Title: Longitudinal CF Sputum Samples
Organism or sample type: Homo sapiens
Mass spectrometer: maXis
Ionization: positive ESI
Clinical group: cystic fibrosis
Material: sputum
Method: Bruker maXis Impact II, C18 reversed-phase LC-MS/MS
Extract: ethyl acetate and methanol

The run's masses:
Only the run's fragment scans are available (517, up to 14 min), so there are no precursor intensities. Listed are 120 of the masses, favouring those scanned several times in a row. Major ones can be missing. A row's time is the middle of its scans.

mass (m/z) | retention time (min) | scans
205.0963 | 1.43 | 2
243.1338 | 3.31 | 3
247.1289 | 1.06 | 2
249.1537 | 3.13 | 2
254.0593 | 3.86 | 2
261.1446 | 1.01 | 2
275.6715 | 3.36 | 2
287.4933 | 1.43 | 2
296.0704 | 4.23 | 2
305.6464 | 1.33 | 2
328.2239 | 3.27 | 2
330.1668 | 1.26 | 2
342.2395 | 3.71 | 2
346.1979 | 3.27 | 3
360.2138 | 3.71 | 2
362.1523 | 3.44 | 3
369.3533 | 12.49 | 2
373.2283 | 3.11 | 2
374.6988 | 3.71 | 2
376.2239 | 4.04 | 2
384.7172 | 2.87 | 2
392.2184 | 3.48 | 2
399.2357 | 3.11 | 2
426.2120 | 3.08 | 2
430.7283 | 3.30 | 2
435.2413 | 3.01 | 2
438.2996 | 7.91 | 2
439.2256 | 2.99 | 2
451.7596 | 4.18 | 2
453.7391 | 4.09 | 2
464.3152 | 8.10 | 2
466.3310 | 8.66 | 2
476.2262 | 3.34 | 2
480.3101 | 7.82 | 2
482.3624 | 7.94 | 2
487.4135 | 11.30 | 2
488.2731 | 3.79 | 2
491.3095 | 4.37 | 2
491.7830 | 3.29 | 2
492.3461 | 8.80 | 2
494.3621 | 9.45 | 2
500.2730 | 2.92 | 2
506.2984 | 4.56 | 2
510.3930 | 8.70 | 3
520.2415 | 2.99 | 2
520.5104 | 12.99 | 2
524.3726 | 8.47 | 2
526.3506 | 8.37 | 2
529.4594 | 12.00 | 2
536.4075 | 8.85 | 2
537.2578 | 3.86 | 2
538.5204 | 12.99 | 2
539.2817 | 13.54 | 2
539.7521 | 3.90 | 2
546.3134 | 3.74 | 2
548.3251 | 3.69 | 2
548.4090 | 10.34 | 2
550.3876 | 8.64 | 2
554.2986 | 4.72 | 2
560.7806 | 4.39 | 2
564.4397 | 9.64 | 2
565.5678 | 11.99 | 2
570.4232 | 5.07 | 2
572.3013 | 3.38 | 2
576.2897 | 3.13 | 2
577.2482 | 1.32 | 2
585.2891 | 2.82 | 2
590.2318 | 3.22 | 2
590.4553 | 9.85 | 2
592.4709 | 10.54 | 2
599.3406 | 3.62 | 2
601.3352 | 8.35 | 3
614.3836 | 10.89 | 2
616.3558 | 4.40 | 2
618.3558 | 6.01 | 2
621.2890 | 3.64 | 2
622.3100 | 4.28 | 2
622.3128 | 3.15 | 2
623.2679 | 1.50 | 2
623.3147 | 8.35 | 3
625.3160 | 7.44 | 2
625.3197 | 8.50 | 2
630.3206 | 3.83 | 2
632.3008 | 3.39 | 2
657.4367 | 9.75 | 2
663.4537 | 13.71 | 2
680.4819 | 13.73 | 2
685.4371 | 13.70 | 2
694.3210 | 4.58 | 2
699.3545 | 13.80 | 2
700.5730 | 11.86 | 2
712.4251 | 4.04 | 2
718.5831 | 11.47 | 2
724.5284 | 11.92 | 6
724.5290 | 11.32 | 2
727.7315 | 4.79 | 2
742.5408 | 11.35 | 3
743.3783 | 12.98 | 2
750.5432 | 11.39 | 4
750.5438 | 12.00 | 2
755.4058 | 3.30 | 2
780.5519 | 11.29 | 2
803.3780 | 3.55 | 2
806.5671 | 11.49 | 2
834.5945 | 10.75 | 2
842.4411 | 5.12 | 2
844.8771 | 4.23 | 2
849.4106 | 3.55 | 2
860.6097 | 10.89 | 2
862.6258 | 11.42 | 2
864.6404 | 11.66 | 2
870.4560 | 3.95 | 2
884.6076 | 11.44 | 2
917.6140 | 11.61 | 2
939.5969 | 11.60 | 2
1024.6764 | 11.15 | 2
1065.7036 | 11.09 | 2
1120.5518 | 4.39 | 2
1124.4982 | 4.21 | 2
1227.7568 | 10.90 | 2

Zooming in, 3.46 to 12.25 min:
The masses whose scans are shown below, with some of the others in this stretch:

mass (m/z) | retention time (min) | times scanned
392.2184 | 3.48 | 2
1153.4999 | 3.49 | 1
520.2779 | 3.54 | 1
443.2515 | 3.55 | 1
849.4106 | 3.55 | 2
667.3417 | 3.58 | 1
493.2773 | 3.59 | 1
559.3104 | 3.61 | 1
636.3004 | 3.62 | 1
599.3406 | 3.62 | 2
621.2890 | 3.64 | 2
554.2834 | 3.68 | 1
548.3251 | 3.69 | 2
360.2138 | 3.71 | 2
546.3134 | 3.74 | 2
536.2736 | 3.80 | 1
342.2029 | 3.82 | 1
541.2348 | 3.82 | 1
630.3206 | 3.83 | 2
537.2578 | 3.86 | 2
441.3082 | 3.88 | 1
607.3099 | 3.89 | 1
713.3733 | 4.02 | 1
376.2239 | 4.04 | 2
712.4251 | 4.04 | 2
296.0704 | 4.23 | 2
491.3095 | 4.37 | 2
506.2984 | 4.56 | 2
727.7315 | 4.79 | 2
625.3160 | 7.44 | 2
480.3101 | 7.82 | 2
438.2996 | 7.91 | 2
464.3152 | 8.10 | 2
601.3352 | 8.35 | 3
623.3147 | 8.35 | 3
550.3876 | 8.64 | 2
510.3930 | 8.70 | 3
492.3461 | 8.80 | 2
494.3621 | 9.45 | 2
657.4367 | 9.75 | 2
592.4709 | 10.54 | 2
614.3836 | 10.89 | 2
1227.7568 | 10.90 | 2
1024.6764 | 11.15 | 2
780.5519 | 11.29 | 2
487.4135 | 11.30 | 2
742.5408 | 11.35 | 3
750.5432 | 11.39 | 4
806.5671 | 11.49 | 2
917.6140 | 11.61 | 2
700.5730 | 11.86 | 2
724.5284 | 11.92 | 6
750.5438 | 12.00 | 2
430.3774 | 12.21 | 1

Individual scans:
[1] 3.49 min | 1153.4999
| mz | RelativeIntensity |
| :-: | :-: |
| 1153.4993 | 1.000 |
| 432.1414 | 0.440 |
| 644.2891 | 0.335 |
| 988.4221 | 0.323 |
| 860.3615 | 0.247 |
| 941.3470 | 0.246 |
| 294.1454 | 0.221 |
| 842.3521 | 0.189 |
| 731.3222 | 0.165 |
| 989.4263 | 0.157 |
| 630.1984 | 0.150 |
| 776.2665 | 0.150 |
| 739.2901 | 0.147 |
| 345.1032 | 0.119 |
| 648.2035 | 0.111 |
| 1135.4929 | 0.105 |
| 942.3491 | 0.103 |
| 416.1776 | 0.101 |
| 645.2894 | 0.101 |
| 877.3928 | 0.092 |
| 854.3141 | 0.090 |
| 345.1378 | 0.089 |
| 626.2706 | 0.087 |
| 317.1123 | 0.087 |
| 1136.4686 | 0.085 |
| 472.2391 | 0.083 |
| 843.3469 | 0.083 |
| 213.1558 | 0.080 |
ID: Precursor loses NH3 to 1136.4686, H2O to 1135.4929.

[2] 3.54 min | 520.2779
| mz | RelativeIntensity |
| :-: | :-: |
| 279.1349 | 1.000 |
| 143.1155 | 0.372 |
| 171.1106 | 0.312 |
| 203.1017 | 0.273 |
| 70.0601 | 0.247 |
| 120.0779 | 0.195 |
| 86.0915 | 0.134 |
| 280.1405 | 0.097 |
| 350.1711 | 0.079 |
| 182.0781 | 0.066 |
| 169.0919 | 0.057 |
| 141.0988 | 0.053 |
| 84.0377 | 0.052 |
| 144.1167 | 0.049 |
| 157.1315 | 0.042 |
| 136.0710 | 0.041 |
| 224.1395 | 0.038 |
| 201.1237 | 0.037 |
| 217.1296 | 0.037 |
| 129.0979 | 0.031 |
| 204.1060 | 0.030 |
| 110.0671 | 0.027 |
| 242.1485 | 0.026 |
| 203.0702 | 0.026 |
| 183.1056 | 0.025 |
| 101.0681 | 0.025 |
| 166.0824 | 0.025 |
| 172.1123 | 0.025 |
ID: C25H38N5O7+; most likely C25H37N5O7 as [M+H]+. No structure assigned. (p = 0.72).
Peak formulas, by exact mass: 350.1711: C17H24N3O5+; 279.1349: C14H19N2O4+; 203.1017: C8H15N2O4+; 182.0781: C4H12N3O5+; 136.0710: C3H10N3O3+

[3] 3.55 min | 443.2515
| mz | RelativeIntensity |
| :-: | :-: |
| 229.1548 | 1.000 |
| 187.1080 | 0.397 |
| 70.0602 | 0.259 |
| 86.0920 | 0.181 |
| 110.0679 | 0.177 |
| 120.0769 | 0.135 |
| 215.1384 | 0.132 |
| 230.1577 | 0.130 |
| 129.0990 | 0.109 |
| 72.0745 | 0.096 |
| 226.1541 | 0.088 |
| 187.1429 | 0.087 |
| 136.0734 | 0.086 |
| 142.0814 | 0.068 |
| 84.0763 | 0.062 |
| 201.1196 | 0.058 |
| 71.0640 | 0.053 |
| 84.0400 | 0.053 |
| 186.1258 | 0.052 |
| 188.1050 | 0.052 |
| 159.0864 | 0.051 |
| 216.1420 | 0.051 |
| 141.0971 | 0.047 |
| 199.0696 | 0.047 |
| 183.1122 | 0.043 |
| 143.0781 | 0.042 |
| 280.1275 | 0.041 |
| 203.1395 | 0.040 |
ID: Best ion formula, uncertain: C20H35N4O7+. The call may need more than this one scan. (p = 0.56).
Peak formulas, by exact mass: 280.1275: C13H18N3O4+; 229.1548: C11H21N2O3+; 226.1541: C11H20N3O2+; 215.1384: C10H19N2O3+; 203.1395: C9H19N2O3+; 187.1429: C9H19N2O2+; 187.1080: C8H15N2O3+; 183.1122: C9H15N2O2+

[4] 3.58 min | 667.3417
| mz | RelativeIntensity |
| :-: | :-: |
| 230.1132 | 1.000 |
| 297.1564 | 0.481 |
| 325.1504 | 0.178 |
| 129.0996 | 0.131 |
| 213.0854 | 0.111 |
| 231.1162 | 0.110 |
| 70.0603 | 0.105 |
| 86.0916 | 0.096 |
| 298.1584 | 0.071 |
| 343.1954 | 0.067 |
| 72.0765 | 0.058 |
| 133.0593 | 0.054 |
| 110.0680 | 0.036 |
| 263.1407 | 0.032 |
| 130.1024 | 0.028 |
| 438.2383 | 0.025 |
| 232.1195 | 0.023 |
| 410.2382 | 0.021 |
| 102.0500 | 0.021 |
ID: Best ion formula, uncertain: C29H47N8O10+. (p = 0.54)

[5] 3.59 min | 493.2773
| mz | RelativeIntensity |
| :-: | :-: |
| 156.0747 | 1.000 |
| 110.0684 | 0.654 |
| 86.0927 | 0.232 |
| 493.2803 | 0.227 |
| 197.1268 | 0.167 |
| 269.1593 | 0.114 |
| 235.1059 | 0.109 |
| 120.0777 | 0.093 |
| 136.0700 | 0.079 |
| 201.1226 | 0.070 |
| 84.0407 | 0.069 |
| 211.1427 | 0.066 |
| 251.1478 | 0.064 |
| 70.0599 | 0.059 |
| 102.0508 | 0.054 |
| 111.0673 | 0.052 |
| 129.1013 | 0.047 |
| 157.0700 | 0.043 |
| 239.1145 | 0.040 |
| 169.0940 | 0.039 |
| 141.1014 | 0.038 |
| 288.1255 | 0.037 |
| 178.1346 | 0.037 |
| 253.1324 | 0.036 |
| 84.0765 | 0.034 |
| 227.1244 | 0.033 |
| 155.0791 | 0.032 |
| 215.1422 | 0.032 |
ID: Best ion formula, uncertain: C23H37N6O6+. (p = 0.54).
Peak formulas, by exact mass: 493.2803: C23H37N6O6+ precursor; 269.1593: C12H21N4O3+; 239.1145: C10H15N4O3+; 201.1226: C9H17N2O3+; 197.1268: C8H15N5O+•; 111.0673: C4H7N4+

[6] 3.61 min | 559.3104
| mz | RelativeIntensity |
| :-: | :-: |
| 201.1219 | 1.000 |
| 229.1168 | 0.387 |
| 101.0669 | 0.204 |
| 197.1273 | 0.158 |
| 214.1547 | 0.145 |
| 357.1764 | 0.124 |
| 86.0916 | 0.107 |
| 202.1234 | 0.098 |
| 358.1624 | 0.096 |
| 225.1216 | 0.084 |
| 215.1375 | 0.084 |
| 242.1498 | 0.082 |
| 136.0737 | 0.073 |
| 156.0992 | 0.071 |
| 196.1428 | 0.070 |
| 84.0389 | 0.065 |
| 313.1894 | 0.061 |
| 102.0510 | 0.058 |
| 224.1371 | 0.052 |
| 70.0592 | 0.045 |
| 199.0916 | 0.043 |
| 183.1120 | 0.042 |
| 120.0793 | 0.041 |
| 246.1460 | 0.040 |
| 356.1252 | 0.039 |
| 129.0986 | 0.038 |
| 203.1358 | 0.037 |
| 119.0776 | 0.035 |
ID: C24H43N6O9+; most likely C24H42N6O9 as [M+H]+. No structure assigned. (p = 0.74).
Peak formulas, by exact mass: 358.1624: C15H24N3O7+; 357.1764: C15H25N4O6+; 242.1498: C11H20N3O3+; 214.1547: C10H20N3O2+; 199.0916: C5H15N2O6+; 183.1120: C9H15N2O2+

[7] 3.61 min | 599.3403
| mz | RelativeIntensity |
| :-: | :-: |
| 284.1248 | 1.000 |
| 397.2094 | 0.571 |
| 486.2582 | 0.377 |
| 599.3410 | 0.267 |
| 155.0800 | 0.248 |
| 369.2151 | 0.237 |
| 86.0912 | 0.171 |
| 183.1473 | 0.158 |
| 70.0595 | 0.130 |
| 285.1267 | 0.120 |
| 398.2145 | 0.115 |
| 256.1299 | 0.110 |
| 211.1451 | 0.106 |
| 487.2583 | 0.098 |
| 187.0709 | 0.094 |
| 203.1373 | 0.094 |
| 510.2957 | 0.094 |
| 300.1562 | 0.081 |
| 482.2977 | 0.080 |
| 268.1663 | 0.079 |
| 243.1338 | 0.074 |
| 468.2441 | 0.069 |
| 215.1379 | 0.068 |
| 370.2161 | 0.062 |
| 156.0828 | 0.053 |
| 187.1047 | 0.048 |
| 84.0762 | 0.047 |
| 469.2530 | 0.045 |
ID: C27H47N6O9+; most likely C27H46N6O9 as [M+H]+. No structure assigned. (p = 0.79).
Peak formulas, by exact mass: 599.3410: C27H47N6O9+ precursor; 487.2583: C25H35N4O6+; 482.2977: C23H40N5O6+; 468.2441: C21H34N5O7+; 397.2094: C18H29N4O6+; 300.1562: C13H22N3O5+; 284.1248: C12H18N3O5+; 268.1663: C13H22N3O3+; 256.1299: C11H18N3O4+; 211.1451: C11H19N2O2+; 187.0709: C7H11N2O4+; 155.0800: C5H9N5O+•

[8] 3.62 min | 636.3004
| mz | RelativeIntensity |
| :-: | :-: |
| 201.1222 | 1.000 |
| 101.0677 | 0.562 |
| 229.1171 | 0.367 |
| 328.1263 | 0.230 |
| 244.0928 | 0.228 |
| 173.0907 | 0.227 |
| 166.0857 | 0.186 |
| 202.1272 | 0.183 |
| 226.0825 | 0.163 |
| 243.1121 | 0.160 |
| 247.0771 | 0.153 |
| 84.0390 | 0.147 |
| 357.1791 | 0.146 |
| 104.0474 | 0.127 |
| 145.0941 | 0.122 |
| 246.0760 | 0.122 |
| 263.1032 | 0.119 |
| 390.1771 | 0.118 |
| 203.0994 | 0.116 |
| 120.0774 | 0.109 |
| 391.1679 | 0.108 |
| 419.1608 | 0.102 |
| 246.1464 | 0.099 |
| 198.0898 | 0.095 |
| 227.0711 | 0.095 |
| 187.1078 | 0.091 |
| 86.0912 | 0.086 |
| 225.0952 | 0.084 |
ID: C28H42N7O10+; most likely C28H41N7O10 as [M+H]+. No structure assigned. (p = 0.88).
Peak formulas, by exact mass: 419.1608: C21H25NO8+•; 243.1121: C14H15N2O2+; 227.0711: C14H11O3+; 187.1078: C8H15N2O3+; 166.0857: C9H12NO2+

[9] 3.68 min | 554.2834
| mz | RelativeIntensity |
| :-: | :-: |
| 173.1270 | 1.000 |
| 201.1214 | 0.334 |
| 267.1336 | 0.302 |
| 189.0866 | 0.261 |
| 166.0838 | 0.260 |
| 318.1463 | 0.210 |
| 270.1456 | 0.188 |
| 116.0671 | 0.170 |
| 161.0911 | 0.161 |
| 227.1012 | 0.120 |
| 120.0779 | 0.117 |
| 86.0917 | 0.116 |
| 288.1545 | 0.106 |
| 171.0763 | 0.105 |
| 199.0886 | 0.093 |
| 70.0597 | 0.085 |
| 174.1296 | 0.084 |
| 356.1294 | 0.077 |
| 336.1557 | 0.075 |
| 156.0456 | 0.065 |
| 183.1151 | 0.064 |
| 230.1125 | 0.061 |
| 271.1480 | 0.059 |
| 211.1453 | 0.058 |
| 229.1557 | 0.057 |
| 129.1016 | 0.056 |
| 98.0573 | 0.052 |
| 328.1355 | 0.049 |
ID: C25H40N5O9+; most likely C25H39N5O9 as [M+H]+. No structure assigned. (p = 0.86).
Peak formulas, by exact mass: 336.1557: C16H22N3O5+; 328.1355: C10H22N3O9+; 318.1463: C16H20N3O4+; 288.1545: C12H22N3O5+; 270.1456: C12H20N3O4+; 267.1336: C13H19N2O4+; 230.1125: C9H16N3O4+; 229.1557: C11H21N2O3+; 211.1453: C11H19N2O2+; 189.0866: C7H13N2O4+; 171.0763: C7H11N2O3+; 156.0456: C10H6NO+
Chance of each structure for C25H39N5O9 [M+H]+: CC(C)CC(NC(=O)C(N)CO)C(=O)NC(CO)C(=O)NC(C(=O)NC(Cc1ccccc1)C(=O)O)C(C)O (in silico) 0.07; CCC(C)C(NC(=O)C(N)CO)C(=O)NC(CO)C(=O)NC(C(=O)NC(Cc1ccccc1)C(=O)O)C(C)O (in silico) 0.04; other 0.89

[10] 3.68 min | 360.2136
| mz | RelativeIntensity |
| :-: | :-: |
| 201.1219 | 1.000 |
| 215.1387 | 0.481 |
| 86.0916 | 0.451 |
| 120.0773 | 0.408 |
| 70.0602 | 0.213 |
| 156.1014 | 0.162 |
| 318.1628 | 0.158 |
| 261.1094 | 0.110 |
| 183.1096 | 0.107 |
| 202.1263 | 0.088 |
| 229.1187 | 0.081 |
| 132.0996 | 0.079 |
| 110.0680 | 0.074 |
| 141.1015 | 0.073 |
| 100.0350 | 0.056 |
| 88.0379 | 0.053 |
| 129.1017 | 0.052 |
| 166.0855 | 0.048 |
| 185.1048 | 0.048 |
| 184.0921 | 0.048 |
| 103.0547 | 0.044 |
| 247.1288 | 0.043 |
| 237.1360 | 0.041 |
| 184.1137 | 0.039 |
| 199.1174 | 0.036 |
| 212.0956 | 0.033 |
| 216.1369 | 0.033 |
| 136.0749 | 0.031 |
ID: Ion formula C16H30N3O6+; adduct and structure open. This scan alone may not settle the call.

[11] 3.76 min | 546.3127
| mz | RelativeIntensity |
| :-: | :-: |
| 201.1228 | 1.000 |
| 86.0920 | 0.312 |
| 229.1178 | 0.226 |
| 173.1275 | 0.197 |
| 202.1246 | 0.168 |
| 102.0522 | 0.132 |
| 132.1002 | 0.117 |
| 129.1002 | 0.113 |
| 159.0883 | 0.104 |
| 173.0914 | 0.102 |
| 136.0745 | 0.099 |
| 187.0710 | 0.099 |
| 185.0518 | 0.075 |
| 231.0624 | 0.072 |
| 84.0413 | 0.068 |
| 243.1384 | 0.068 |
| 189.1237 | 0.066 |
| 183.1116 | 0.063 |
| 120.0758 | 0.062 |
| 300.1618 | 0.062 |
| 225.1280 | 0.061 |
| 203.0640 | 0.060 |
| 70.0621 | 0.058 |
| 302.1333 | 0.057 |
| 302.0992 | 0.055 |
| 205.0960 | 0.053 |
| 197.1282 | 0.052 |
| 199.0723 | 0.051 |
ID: Best ion formula, uncertain: C24H44N5O9+. The call may need more than this one scan. (p = 0.53).
Peak formulas, by exact mass: 302.0992: C11H16N3O7+; 243.1384: C16H19O2+; 231.0624: C8H11N2O6+; 229.1178: C10H17N2O4+; 225.1280: C16H17O+; 201.1228: C9H17N2O3+; 199.0723: C8H11N2O4+; 197.1282: C10H17N2O2+; 189.1237: C8H17N2O3+; 187.0710: C7H11N2O4+; 173.0914: C7H13N2O3+; 159.0883: C5H11N4O2+

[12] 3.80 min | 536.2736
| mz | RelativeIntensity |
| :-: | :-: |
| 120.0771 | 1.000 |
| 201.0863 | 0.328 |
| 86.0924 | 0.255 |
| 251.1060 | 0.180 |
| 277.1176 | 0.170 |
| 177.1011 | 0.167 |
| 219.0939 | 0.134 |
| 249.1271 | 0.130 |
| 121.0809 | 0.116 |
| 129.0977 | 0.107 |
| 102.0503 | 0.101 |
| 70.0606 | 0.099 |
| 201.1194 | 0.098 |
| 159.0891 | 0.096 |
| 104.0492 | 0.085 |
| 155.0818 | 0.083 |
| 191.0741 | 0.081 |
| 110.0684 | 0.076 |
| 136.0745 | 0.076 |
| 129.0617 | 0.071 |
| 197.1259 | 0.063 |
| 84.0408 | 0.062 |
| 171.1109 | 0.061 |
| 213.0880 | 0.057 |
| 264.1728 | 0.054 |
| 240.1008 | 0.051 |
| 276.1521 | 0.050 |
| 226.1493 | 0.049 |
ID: Best ion formula, uncertain: C25H38N5O8+. (p = 0.80).
Peak formulas, by exact mass: 277.1176: C14H17N2O4+; 251.1060: C17H15O2+; 249.1271: C18H17O+; 213.0880: C9H13N2O4+; 201.0863: C8H13N2O4+; 197.1259: C5H17N4O4+; 155.0818: C7H11N2O2+; 104.0492: C7H6N+

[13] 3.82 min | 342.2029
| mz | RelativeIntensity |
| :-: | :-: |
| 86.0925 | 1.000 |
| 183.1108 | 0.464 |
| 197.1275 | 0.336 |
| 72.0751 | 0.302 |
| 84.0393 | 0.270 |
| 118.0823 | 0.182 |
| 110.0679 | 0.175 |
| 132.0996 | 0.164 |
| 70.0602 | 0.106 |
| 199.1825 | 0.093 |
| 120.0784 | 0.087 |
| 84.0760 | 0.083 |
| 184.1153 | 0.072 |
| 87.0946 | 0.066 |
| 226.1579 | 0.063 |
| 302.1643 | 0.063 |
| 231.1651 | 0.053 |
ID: Best ion formula, uncertain: C16H28N3O5+. This ion alone may not settle the call. Much of the strong signal is not assigned to this ion.

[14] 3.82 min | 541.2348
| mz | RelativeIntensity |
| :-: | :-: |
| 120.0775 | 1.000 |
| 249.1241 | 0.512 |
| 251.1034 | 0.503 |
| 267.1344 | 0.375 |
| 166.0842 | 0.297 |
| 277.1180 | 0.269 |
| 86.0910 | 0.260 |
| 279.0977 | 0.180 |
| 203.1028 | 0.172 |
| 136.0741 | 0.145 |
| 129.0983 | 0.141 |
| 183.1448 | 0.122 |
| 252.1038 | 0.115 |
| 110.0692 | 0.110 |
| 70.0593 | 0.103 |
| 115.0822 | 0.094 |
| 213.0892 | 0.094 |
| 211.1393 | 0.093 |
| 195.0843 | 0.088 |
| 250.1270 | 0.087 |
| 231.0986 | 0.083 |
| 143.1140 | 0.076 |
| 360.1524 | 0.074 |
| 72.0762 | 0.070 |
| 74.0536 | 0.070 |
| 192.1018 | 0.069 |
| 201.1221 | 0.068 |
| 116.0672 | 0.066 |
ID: C24H37N4O8S+; most likely C24H36N4O8S as [M+H]+. No structure assigned. This scan alone may not settle the call. (p = 0.77).
Peak formulas, by exact mass: 360.1524: C22H22N3S+; 279.0977: C13H15N2O5+; 277.1180: C14H17N2O4+; 267.1344: C13H19N2O4+; 251.1034: C12H15N2O4+; 249.1241: C13H17N2O3+; 231.0986: C9H15N2O5+; 213.0892: C6H17N2O4S+; 211.1393: C6H19N4O4+; 203.1028: C8H15N2O4+; 201.1221: C9H17N2O3+; 195.0843: C11H15OS+; 192.1018: C11H14NO2+
Chance of each structure for C24H36N4O8S [M+H]+: CSCCC(NC(=O)C(CC(C)C)NC(=O)C(Cc1ccc(O)cc1)NC(=O)C(N)CC(=O)O)C(=O)O (in silico) 0.07; CCC(C)C(NC(=O)C(Cc1ccc(O)cc1)NC(=O)C(N)CC(=O)O)C(=O)NC(CCSC)C(=O)O (in silico) 0.06; other 0.87

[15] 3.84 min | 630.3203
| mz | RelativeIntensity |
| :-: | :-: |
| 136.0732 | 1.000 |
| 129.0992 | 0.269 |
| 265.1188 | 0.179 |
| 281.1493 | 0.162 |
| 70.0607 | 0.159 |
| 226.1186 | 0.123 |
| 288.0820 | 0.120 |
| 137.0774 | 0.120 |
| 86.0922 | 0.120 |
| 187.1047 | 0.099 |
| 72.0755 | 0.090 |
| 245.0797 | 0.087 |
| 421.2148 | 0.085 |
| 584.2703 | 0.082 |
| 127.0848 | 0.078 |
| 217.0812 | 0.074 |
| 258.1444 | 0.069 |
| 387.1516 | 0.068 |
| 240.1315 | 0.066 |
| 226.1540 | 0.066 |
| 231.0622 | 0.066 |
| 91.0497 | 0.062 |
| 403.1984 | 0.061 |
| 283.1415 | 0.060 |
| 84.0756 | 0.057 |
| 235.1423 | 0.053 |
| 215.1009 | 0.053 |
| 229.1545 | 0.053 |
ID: Best ion formula, uncertain: C31H44N5O9+. This scan alone may not settle the call. (p = 0.53).
Peak formulas, by exact mass: 584.2703: C29H38N5O8+; 387.1516: C15H23N4O8+; 283.1415: C12H19N4O4+; 281.1493: C14H21N2O4+; 265.1188: C13H17N2O4+; 258.1444: C11H20N3O4+; 240.1315: C6H18N5O5+; 231.0622: C8H11N2O6+; 229.1545: C11H21N2O3+; 226.1540: C11H20N3O2+; 226.1186: C10H16N3O3+; 217.0812: C8H13N2O5+; 91.0497: C2H7N2O2+

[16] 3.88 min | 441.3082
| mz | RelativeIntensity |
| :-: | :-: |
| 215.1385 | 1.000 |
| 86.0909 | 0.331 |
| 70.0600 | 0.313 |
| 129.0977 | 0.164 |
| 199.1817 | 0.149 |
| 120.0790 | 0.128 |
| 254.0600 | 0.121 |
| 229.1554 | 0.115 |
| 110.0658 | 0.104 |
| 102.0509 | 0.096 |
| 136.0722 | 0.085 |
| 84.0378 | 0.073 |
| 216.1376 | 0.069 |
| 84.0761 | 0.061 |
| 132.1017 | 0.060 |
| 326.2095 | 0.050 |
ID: C22H41N4O5+; most likely C22H40N4O5 as [M+H]+. No structure assigned. (p = 0.90). Likely class: Polypeptides. This scan alone may not settle the call.
Peak formulas, by exact mass: 229.1554: C11H21N2O3+; 216.1376: C14H18NO+; 215.1385: C10H19N2O3+; 199.1817: C11H23N2O+; 136.0722: C3H10N3O3+; 132.1017: C6H14NO2+
Chance of each structure for C22H40N4O5 [M+H]+: CCC(C)C(NC(=O)C(N)CC(C)C)C(=O)N1CCCC1C(=O)NC(C(=O)O)C(C)C (in silico) 0.04; CC(C)CC(N)C(=O)NC(CC(C)C)C(=O)N1CCCC1C(=O)NC(C(=O)O)C(C)C (in silico) 0.04; CCC(C)C(N)C(=O)NC(C(=O)N1CCCC1C(=O)NC(C(=O)O)C(C)C)C(C)CC (in silico) 0.03; other 0.89

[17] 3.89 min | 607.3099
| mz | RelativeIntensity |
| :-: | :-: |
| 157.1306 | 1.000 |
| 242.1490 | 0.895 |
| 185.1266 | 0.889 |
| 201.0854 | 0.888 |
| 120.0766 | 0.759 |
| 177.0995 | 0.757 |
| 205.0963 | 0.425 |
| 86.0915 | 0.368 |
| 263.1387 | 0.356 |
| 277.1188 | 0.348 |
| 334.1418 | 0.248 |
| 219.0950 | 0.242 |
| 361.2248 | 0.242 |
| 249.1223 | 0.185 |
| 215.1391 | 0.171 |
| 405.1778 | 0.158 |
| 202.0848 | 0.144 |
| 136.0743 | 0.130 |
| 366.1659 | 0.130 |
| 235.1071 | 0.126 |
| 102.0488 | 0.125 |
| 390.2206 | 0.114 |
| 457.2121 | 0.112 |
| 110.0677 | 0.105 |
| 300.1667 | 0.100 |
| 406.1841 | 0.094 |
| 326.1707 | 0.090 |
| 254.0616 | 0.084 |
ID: C28H43N6O9+; most likely C28H42N6O9 as [M+H]+. No structure assigned. (p = 0.80).
Peak formulas, by exact mass: 405.1778: C19H25N4O6+; 390.2206: C12H32N5O9+; 366.1659: C17H24N3O6+; 326.1707: C15H24N3O5+; 263.1387: C14H19N2O3+; 242.1490: C11H20N3O3+; 235.1071: C12H15N2O3+; 215.1391: C10H19N2O3+; 205.0963: C11H13N2O2+; 201.0854: C6H11N5O3+•
Chance of each structure for C28H42N6O9 [M+H]+: CC(C)CC(NC(=O)C(C)N)C(=O)NCC(=O)NC(Cc1ccccc1)C(=O)NC(CCC(=O)O)C(=O)NC(C)C(=O)O (in silico) 0.11; other 0.89

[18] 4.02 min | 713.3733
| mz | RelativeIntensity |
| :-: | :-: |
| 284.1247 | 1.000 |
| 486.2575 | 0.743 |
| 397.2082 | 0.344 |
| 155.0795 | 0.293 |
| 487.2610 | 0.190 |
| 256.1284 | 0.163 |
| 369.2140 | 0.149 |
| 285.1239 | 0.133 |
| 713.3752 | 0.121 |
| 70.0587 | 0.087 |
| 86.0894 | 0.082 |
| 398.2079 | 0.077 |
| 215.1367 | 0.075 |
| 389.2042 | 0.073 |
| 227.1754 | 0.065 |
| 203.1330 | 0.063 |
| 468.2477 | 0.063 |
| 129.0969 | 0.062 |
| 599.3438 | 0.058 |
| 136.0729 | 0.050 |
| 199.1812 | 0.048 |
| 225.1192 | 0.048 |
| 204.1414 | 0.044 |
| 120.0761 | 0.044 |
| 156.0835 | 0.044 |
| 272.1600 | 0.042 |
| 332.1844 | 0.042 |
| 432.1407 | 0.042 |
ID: Not annotated.

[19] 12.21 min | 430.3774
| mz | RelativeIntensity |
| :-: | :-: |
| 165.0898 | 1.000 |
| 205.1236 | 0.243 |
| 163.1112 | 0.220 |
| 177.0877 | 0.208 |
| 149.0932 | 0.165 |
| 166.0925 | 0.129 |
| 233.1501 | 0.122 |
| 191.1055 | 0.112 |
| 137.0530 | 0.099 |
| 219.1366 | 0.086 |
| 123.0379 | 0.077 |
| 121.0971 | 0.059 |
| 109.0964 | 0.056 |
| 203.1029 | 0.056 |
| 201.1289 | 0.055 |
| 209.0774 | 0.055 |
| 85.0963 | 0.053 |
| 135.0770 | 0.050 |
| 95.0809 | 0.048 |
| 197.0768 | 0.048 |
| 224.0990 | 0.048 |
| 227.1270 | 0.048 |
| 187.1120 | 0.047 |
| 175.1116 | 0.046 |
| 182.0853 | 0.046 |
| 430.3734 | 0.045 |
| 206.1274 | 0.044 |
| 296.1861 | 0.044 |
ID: Best ion formula, uncertain: C29H49O2+. What was isolated is the M+1 isotope of that ion. (p = 0.83)

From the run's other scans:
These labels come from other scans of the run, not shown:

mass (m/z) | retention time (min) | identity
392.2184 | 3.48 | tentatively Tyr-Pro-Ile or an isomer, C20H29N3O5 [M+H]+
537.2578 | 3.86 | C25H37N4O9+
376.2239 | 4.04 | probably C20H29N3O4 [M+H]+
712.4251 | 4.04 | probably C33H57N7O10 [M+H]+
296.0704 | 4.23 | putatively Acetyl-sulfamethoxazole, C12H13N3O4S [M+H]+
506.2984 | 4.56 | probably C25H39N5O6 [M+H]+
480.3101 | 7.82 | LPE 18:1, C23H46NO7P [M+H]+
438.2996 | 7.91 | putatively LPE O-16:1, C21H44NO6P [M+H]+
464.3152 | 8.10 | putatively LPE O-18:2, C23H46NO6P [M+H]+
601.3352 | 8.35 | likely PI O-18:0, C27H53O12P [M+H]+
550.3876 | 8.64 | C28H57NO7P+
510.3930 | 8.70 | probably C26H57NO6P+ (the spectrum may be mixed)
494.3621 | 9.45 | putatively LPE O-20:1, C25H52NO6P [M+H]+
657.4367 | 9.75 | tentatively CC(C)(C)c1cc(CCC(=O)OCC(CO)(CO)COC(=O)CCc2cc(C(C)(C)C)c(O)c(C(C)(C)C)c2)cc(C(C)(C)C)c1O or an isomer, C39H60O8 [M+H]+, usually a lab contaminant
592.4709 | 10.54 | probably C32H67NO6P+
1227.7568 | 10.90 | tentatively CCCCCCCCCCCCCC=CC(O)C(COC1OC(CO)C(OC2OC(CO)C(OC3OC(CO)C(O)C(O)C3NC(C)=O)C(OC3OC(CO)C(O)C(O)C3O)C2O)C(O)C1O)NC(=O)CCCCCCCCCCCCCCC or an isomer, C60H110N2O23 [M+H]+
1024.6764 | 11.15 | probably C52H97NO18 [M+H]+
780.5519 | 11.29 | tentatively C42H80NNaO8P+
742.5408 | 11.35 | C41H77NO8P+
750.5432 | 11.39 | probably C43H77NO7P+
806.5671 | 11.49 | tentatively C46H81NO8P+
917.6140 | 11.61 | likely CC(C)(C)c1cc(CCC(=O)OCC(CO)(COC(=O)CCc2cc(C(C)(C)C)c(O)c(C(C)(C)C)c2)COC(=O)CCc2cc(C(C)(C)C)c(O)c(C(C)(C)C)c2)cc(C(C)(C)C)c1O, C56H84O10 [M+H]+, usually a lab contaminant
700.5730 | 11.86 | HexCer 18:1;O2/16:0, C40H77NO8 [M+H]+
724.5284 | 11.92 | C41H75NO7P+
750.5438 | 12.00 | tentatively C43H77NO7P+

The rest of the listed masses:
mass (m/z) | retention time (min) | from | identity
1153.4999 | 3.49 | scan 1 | not assigned
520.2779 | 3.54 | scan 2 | probably C25H37N5O7 [M+H]+
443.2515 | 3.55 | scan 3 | tentatively C20H35N4O7+
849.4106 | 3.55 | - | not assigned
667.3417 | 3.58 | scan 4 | tentatively C29H47N8O10+
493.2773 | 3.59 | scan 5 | tentatively C23H37N6O6+
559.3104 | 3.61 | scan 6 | probably C24H42N6O9 [M+H]+
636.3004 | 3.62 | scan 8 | probably C28H41N7O10 [M+H]+
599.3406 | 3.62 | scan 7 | probably C27H46N6O9 [M+H]+
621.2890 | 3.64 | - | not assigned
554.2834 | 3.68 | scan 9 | probably C25H39N5O9 [M+H]+
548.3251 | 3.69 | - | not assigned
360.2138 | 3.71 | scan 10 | probably C16H30N3O6+
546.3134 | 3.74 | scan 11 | tentatively C24H44N5O9+
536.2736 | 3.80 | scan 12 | tentatively C25H38N5O8+
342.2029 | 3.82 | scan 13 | tentatively C16H28N3O5+ (the spectrum may be mixed)
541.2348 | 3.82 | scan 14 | probably C24H36N4O8S [M+H]+
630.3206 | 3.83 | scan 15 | tentatively C31H44N5O9+
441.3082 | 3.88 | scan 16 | probably C22H40N4O5 [M+H]+
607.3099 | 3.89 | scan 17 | probably C28H42N6O9 [M+H]+
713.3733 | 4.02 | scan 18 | not assigned
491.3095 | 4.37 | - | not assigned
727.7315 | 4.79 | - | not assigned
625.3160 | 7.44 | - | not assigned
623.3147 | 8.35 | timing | probably [M+Na]+ of the molecule that gives 601.3352 (likely PI O-18:0)
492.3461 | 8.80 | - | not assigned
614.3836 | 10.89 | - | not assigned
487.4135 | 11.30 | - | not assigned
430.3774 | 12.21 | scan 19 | perhaps an isotope peak of C29H49O2+

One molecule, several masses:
- At 8.35 min, 2 masses probably come from one molecule, likely PI O-18:0 (C27H53O12P): 601.3352 [M+H]+ and 623.3147 [M+Na]+.